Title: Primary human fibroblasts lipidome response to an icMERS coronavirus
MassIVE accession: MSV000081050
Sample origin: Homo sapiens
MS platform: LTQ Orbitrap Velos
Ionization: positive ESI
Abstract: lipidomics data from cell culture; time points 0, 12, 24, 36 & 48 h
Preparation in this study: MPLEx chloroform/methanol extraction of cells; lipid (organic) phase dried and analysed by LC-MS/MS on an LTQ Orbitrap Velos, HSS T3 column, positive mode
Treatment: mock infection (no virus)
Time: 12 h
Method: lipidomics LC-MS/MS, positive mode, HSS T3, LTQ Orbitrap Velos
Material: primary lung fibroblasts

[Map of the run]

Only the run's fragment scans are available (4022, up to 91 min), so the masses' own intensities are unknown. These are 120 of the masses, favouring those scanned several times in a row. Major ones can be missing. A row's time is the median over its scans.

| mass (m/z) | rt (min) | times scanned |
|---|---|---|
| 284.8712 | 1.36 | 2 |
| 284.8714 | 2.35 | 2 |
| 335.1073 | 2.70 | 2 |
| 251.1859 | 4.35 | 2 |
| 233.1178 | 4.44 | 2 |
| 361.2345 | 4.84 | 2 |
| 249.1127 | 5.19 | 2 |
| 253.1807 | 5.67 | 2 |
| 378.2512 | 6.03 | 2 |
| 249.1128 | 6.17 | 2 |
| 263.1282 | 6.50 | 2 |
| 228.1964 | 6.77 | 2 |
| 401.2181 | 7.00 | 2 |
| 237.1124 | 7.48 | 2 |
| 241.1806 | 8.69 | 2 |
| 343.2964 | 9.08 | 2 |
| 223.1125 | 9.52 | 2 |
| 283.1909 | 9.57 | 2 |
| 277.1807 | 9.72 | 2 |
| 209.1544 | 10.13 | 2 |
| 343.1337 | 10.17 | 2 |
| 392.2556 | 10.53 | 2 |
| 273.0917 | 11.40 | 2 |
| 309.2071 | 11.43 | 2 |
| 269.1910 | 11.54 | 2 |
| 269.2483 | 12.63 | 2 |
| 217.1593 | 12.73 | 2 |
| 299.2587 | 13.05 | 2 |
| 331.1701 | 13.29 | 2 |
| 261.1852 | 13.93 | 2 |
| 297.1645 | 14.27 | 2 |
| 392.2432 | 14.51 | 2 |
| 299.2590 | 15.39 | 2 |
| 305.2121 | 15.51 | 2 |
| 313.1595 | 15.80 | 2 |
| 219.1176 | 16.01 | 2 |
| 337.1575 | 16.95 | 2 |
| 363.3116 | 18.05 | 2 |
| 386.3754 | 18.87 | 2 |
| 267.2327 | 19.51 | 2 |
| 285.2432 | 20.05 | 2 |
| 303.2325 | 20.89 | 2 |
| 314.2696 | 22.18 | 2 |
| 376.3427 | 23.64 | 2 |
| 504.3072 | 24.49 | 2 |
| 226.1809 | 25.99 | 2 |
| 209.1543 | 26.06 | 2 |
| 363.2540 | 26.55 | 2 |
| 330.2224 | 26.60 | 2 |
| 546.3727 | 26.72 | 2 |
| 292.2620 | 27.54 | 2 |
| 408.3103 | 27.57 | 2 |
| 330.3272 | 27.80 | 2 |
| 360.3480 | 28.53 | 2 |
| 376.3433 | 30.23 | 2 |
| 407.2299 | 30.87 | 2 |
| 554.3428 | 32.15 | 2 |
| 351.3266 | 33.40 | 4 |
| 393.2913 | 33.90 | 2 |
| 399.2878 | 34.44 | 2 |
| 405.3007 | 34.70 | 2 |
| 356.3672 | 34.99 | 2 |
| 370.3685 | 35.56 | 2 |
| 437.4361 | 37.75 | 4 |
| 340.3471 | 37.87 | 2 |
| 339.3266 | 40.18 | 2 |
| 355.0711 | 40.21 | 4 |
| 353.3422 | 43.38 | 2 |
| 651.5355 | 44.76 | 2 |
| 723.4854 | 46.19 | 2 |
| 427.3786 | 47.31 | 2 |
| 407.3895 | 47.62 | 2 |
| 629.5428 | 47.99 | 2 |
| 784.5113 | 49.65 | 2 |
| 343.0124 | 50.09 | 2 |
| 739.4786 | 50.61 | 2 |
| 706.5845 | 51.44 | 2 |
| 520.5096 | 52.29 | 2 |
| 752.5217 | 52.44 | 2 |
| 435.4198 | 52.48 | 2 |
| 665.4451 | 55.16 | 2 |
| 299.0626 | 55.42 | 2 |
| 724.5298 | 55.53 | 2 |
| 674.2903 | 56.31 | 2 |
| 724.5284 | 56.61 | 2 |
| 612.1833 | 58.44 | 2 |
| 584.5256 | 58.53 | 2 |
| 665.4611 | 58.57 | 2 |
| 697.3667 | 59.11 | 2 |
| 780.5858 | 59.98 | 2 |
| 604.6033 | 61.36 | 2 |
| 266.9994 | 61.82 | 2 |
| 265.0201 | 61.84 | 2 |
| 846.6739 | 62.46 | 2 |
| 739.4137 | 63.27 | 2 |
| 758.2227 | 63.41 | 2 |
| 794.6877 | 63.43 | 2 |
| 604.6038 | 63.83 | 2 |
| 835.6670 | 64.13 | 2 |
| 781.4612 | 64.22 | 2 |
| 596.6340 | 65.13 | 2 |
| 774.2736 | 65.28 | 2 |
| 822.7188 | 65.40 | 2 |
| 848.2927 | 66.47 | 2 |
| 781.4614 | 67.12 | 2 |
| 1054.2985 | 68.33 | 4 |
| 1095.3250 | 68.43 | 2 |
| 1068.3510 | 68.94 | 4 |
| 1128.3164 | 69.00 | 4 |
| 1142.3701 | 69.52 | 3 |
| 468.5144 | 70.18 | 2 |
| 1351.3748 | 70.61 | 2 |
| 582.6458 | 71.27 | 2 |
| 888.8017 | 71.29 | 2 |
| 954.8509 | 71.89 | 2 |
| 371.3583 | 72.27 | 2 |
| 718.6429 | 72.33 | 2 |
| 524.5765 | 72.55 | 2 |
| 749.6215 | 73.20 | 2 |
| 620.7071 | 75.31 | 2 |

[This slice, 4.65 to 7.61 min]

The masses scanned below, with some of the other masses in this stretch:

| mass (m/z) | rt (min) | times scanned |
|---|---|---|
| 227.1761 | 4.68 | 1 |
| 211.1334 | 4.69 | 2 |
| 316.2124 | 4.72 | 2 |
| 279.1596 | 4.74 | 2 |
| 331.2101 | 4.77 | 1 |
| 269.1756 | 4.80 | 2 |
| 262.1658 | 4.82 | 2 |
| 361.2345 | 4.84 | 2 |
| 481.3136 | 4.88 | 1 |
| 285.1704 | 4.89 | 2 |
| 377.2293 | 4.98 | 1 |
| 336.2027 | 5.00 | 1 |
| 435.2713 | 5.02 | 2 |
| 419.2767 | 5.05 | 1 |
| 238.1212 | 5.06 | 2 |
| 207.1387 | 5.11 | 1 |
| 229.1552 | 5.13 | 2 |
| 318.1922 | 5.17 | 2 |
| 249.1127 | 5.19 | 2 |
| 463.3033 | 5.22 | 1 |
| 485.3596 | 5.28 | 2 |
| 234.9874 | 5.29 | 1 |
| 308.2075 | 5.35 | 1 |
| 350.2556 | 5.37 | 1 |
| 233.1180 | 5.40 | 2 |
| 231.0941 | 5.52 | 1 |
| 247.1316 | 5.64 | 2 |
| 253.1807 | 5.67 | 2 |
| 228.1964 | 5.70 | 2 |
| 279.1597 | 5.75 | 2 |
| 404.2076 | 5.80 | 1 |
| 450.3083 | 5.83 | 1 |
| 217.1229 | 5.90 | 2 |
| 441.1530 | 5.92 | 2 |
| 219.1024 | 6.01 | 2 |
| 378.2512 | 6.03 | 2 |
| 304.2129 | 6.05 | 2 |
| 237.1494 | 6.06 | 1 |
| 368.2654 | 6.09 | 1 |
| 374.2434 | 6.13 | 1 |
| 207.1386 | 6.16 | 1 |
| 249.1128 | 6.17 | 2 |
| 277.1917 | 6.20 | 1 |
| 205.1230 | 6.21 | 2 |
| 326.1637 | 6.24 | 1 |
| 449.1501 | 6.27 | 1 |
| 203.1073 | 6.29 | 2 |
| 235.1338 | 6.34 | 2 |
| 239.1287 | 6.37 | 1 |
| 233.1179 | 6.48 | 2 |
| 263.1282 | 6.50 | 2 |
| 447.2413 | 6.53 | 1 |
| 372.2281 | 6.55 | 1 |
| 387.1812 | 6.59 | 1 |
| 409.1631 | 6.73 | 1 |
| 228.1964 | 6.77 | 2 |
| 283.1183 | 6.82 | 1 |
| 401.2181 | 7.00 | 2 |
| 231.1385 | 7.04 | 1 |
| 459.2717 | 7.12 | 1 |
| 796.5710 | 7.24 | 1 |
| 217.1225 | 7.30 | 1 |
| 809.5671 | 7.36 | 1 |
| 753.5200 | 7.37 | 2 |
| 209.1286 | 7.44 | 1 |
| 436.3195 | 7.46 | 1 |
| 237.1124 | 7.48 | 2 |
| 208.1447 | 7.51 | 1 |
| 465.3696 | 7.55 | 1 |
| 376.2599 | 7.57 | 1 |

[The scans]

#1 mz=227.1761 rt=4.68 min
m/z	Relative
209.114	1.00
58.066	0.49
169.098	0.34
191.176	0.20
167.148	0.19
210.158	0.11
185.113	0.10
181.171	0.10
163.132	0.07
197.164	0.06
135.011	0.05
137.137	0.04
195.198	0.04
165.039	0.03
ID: Best ion formula, uncertain: C12H23N2O2+. Some main peaks are unassigned, so the spectrum may be mixed.

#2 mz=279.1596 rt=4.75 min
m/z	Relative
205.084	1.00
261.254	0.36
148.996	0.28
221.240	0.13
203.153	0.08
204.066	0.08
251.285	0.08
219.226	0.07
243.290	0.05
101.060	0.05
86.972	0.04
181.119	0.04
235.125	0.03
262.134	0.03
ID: Composition C16H23O4+; not identified further. A better scan would help confirm this.

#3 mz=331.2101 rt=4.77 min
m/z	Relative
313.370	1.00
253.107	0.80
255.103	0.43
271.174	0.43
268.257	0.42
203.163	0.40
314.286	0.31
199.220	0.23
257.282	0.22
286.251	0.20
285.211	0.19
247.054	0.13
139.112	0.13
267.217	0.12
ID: Best ion formula, uncertain: C15H32NaO6+. Another ion of the same compound would help confirm this. Some main peaks are unassigned, so the spectrum may be mixed.

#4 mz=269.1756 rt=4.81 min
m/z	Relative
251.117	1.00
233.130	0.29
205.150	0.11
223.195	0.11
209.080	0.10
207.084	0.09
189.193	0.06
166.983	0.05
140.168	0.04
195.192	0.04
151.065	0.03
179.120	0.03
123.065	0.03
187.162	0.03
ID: Composition C15H25O4+; not identified further. A better scan would help confirm this. Some main peaks are unassigned, so the spectrum may be mixed.

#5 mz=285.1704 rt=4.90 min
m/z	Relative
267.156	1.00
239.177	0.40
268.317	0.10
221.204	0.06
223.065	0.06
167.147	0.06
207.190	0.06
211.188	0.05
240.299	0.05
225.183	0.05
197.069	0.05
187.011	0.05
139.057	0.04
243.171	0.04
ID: Best ion formula, uncertain: C15H25O5+.

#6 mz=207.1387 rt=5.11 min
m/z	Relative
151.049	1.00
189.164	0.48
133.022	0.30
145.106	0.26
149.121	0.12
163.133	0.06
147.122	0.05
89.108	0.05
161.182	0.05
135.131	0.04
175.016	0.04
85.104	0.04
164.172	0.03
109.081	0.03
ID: Best ion formula, uncertain: C13H19O2+. A better scan would help confirm this. Some main peaks are unassigned, so the spectrum may be mixed.

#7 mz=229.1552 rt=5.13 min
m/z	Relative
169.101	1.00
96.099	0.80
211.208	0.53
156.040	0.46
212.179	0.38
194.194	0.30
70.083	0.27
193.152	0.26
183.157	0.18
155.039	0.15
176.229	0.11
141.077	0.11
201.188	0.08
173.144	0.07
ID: Best ion formula, uncertain: C11H21N2O3+. A better scan would help confirm this. Some main peaks are unassigned, so the spectrum may be mixed.

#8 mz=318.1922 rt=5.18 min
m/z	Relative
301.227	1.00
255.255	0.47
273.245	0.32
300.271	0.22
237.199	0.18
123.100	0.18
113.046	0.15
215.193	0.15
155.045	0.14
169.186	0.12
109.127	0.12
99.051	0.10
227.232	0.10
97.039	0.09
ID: Best ion formula, uncertain: C15H28NO6+. A better scan would help confirm this. Some main peaks are unassigned, so the spectrum may be mixed.

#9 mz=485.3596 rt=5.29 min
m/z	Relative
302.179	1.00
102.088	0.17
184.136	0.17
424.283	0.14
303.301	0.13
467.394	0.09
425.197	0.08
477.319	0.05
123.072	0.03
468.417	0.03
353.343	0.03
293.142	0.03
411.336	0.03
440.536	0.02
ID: Composition C26H49N2O6+; not identified further. A better scan would help confirm this. Some main peaks are unassigned, so the spectrum may be mixed.

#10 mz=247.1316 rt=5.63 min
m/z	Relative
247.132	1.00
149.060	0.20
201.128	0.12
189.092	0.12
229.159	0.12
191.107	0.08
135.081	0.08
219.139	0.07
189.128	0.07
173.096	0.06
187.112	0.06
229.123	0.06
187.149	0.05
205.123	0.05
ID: Best ion formula, uncertain: C15H19O3+.
Peak formulas, by exact mass:
  247.132 = C15H19O3+ precursor
  229.123 = C15H17O2+ (H2O lost)
  219.139 = C14H19O2+ (CO lost)
  205.123 = C13H17O2+ (C2H2O lost)
  201.128 = C14H17O+ (CH2O2 lost)
  191.107 = C12H15O2+ (C3H4O lost)
  189.128 = C13H17O+ (C2H2O2 lost)
  189.092 = C12H13O2+ (C3H6O lost)
  187.112 = C13H15O+ (C2H4O2 lost)
  173.096 = C12H13O+ (C3H6O2 lost)
  149.060 = C9H9O2+ (C6H10O lost)
  135.081 = C9H11O+ (C6H8O2 lost)

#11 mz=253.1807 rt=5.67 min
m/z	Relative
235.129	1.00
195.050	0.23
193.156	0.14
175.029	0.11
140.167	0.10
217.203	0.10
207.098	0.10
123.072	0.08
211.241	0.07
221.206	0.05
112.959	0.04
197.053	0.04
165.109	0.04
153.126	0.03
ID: Composition C15H25O3+; not identified further. A better scan would help confirm this. Some main peaks are unassigned, so the spectrum may be mixed.

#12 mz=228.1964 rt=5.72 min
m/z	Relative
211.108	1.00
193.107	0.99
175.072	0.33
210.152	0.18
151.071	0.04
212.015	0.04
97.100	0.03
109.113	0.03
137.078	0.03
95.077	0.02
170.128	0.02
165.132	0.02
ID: Composition C13H26NO2+; not identified further. A better scan would help confirm this. Some main peaks are unassigned, so the spectrum may be mixed.

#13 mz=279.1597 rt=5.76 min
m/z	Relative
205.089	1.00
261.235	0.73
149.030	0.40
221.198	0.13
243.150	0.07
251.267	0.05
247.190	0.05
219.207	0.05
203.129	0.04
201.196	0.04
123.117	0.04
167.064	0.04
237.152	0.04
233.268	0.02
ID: Best ion formula, uncertain: C16H23O4+. Some main peaks are unassigned, so the spectrum may be mixed.

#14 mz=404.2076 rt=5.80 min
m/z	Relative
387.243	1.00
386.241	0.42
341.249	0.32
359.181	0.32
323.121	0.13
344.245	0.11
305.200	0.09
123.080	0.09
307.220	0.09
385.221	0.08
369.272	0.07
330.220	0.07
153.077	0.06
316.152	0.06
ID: Best ion formula, uncertain: C22H30NO6+. Some main peaks are unassigned, so the spectrum may be mixed.

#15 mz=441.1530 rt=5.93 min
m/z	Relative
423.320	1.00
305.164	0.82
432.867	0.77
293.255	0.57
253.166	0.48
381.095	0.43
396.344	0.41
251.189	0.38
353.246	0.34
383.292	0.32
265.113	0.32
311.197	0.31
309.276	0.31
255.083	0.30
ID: Composition C22H26NaO8+; not identified further. A better scan would help confirm this. Some main peaks are unassigned, so the spectrum may be mixed.

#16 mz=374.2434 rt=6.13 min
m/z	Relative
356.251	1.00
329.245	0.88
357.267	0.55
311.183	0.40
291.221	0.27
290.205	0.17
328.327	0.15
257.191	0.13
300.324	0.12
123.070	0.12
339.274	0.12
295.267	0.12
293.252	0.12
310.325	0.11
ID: Best ion formula, uncertain: C21H32N3O3+. A better scan would help confirm this. Some main peaks are unassigned, so the spectrum may be mixed.

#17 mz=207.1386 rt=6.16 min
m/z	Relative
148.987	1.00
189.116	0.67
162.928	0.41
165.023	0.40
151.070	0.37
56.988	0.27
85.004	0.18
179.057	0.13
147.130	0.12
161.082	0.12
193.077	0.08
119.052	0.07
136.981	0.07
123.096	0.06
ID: Composition C13H19O2+; not identified further. A better scan would help confirm this. Some main peaks are unassigned, so the spectrum may be mixed.

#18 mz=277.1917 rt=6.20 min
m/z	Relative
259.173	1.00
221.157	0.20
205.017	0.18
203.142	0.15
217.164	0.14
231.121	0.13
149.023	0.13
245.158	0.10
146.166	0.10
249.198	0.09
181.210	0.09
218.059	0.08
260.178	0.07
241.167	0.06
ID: Small ions: 146.166 C7H20N3+.

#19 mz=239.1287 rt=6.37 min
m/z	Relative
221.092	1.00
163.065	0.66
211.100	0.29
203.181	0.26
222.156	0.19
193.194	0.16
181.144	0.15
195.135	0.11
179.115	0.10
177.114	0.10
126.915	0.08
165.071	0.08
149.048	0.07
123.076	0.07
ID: Best ion formula, uncertain: C13H19O4+. A better scan would help confirm this. Some main peaks are unassigned, so the spectrum may be mixed.

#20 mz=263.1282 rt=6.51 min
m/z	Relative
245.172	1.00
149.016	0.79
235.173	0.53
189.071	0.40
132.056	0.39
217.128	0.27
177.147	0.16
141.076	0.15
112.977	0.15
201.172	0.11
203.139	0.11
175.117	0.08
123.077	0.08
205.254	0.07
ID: Composition C15H19O4+; not identified further. A better scan would help confirm this. Some main peaks are unassigned, so the spectrum may be mixed.

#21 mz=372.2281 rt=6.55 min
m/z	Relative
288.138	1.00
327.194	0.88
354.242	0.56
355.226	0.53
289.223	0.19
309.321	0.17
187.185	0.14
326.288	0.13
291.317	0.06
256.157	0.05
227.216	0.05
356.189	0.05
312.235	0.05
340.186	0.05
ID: Best ion formula, uncertain: C21H30N3O3+. A better scan would help confirm this. Some main peaks are unassigned, so the spectrum may be mixed.

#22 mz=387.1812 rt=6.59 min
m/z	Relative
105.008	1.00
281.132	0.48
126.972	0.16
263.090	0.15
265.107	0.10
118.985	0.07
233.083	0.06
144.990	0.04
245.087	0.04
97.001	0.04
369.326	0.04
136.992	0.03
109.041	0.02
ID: Best ion formula, uncertain: C22H27O6+. A better scan would help confirm this. Some main peaks are unassigned, so the spectrum may be mixed.

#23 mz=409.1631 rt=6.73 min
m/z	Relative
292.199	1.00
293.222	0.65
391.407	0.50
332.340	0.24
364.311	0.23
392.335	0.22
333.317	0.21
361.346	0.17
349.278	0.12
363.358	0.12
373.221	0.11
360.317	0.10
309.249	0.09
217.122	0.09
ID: Best ion formula, uncertain: C22H26NaO6+. Another ion of the same compound would help confirm this. Some main peaks are unassigned, so the spectrum may be mixed.

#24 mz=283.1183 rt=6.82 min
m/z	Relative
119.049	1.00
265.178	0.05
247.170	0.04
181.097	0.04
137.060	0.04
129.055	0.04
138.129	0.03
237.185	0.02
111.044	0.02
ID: Likely formula C14H18O6 ([M+H]+, ion C14H19O6+).
Peak formulas, by exact mass:
  119.049 = C8H7O+ (C6H12O5 lost)

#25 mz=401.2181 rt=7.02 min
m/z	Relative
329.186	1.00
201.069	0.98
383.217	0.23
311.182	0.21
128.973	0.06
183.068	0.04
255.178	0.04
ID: Composition C20H33O8+; not identified further. A better scan would help confirm this. Some main peaks are unassigned, so the spectrum may be mixed.

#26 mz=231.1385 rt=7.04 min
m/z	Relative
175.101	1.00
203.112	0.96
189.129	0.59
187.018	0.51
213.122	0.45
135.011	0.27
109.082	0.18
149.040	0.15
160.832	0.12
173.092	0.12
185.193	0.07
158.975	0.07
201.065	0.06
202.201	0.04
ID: Composition C15H19O2+; not identified further. A better scan would help confirm this. Some main peaks are unassigned, so the spectrum may be mixed.

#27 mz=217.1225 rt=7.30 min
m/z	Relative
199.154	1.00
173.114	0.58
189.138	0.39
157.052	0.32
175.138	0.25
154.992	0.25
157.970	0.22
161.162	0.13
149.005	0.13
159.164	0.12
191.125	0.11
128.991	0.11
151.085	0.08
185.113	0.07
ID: Composition C14H17O2+; not identified further. A better scan would help confirm this. Some main peaks are unassigned, so the spectrum may be mixed.

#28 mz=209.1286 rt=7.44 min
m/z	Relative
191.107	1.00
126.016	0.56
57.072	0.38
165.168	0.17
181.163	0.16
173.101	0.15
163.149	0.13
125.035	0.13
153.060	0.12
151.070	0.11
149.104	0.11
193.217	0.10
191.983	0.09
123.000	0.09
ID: Composition C11H17N2O2+; not identified further. A better scan would help confirm this. Some main peaks are unassigned, so the spectrum may be mixed.

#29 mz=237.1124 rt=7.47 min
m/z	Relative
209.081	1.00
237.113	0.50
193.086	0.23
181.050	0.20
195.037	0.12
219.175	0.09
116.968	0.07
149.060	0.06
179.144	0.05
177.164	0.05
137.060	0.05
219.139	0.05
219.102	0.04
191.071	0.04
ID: Likely formula C13H16O4 ([M+H]+, ion C13H17O4+).
Peak formulas, by exact mass:
  237.113 = C13H17O4+ precursor
  219.102 = C13H15O3+ (H2O lost)
  209.081 = C11H13O4+ (C2H4 lost)
  193.086 = C11H13O3+ (C2H4O lost)
  191.071 = C11H11O3+ (C2H6O lost)
  181.050 = C9H9O4+ (C4H8 lost)
  149.060 = C9H9O2+ (C4H8O2 lost)
  137.060 = C8H9O2+ (C5H8O2 lost)

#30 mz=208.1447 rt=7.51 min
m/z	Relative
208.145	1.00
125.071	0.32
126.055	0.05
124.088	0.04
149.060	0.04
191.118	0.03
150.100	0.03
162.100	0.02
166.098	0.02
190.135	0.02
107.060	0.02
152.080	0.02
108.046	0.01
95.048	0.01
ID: Likely formula C11H17N3O ([M+H]+, ion C11H18N3O+).
Peak formulas, by exact mass:
  208.145 = C11H18N3O+ precursor
  191.118 = C11H15N2O+ (NH3 lost)
  190.135 = C11H16N3+ (H2O lost)
  166.098 = C8H12N3O+ (C3H6 lost)
  125.071 = C6H9N2O+ (C5H9N lost)
  124.088 = C6H10N3+ (C5H8O lost)
  107.060 = C6H7N2+ (C5H11NO lost)

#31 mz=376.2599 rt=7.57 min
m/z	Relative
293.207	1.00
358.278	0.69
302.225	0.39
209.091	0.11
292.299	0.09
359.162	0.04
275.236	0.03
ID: Best ion formula, uncertain: C21H34N3O3+. Another ion of the same compound would help confirm this.

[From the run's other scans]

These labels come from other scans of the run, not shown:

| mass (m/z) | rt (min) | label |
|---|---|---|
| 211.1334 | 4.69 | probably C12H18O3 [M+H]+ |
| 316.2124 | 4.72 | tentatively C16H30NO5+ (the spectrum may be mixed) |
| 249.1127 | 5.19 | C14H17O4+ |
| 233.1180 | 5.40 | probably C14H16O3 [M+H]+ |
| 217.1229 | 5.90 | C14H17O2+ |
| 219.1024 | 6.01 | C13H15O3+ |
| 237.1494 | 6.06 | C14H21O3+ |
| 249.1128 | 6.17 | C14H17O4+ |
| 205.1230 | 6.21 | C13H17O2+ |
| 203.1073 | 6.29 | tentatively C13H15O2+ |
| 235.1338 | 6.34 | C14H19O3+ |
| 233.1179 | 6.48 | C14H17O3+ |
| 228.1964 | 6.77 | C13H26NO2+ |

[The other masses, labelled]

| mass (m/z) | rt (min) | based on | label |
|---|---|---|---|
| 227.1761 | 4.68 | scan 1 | tentatively C12H23N2O2+ (the spectrum may be mixed) |
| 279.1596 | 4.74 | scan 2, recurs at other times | probably C16H23O4+ (perhaps background, or a peak's tail) |
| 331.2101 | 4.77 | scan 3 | tentatively C15H32NaO6+ (the spectrum may be mixed) |
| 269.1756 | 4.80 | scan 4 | probably C15H25O4+ (the spectrum may be mixed) |
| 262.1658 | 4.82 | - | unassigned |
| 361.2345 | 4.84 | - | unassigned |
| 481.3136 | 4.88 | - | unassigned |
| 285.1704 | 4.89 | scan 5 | tentatively C15H25O5+ |
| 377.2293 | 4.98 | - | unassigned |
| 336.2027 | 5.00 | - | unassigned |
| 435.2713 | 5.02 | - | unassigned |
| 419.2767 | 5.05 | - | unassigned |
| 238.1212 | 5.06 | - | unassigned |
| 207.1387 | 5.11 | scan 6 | tentatively C13H19O2+ (the spectrum may be mixed) |
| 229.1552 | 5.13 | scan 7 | tentatively C11H21N2O3+ (the spectrum may be mixed) |
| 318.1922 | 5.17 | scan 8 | tentatively C15H28NO6+ (the spectrum may be mixed) |
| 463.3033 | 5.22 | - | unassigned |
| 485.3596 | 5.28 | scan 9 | probably C26H49N2O6+ (the spectrum may be mixed) |
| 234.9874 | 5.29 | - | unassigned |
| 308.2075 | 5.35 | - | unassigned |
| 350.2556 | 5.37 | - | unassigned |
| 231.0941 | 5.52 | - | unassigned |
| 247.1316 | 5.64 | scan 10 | tentatively C15H19O3+ |
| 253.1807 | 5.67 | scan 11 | probably C15H25O3+ (the spectrum may be mixed) |
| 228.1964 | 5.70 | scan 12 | probably C13H26NO2+ (the spectrum may be mixed) |
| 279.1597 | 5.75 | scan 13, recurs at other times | tentatively C16H23O4+ (the spectrum may be mixed) (perhaps background, or a peak's tail) |
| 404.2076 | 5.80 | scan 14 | tentatively C22H30NO6+ (the spectrum may be mixed) |
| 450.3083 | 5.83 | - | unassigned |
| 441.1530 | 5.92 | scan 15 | probably C22H26NaO8+ (the spectrum may be mixed) |
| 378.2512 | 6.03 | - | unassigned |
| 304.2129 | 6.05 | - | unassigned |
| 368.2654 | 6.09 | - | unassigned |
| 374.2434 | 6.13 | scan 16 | tentatively C21H32N3O3+ (the spectrum may be mixed) |
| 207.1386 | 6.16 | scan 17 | probably C13H19O2+ (the spectrum may be mixed) |
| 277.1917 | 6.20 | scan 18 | unassigned |
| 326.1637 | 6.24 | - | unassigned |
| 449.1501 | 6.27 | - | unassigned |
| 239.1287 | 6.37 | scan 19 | tentatively C13H19O4+ (the spectrum may be mixed) |
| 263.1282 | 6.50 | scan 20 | probably C15H19O4+ (the spectrum may be mixed) |
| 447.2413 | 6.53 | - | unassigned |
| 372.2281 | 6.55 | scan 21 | tentatively C21H30N3O3+ (the spectrum may be mixed) |
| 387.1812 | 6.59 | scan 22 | tentatively C22H27O6+ (the spectrum may be mixed) |
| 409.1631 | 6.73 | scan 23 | tentatively C22H26NaO6+ (the spectrum may be mixed) |
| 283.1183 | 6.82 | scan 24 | probably C14H18O6 [M+H]+ |
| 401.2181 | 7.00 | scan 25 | probably C20H33O8+ (the spectrum may be mixed) |
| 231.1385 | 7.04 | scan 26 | probably C15H19O2+ (the spectrum may be mixed) |
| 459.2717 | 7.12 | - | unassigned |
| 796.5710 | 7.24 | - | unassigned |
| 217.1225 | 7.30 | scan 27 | probably C14H17O2+ (the spectrum may be mixed) |
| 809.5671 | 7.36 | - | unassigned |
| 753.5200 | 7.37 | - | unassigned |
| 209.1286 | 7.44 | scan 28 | probably C11H17N2O2+ (the spectrum may be mixed) |
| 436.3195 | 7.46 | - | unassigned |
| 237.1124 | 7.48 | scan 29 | probably C13H16O4 [M+H]+ |
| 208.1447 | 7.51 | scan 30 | probably C11H17N3O [M+H]+ |
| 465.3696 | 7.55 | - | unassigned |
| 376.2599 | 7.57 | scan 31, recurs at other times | tentatively C21H34N3O3+ (perhaps background, or a peak's tail) |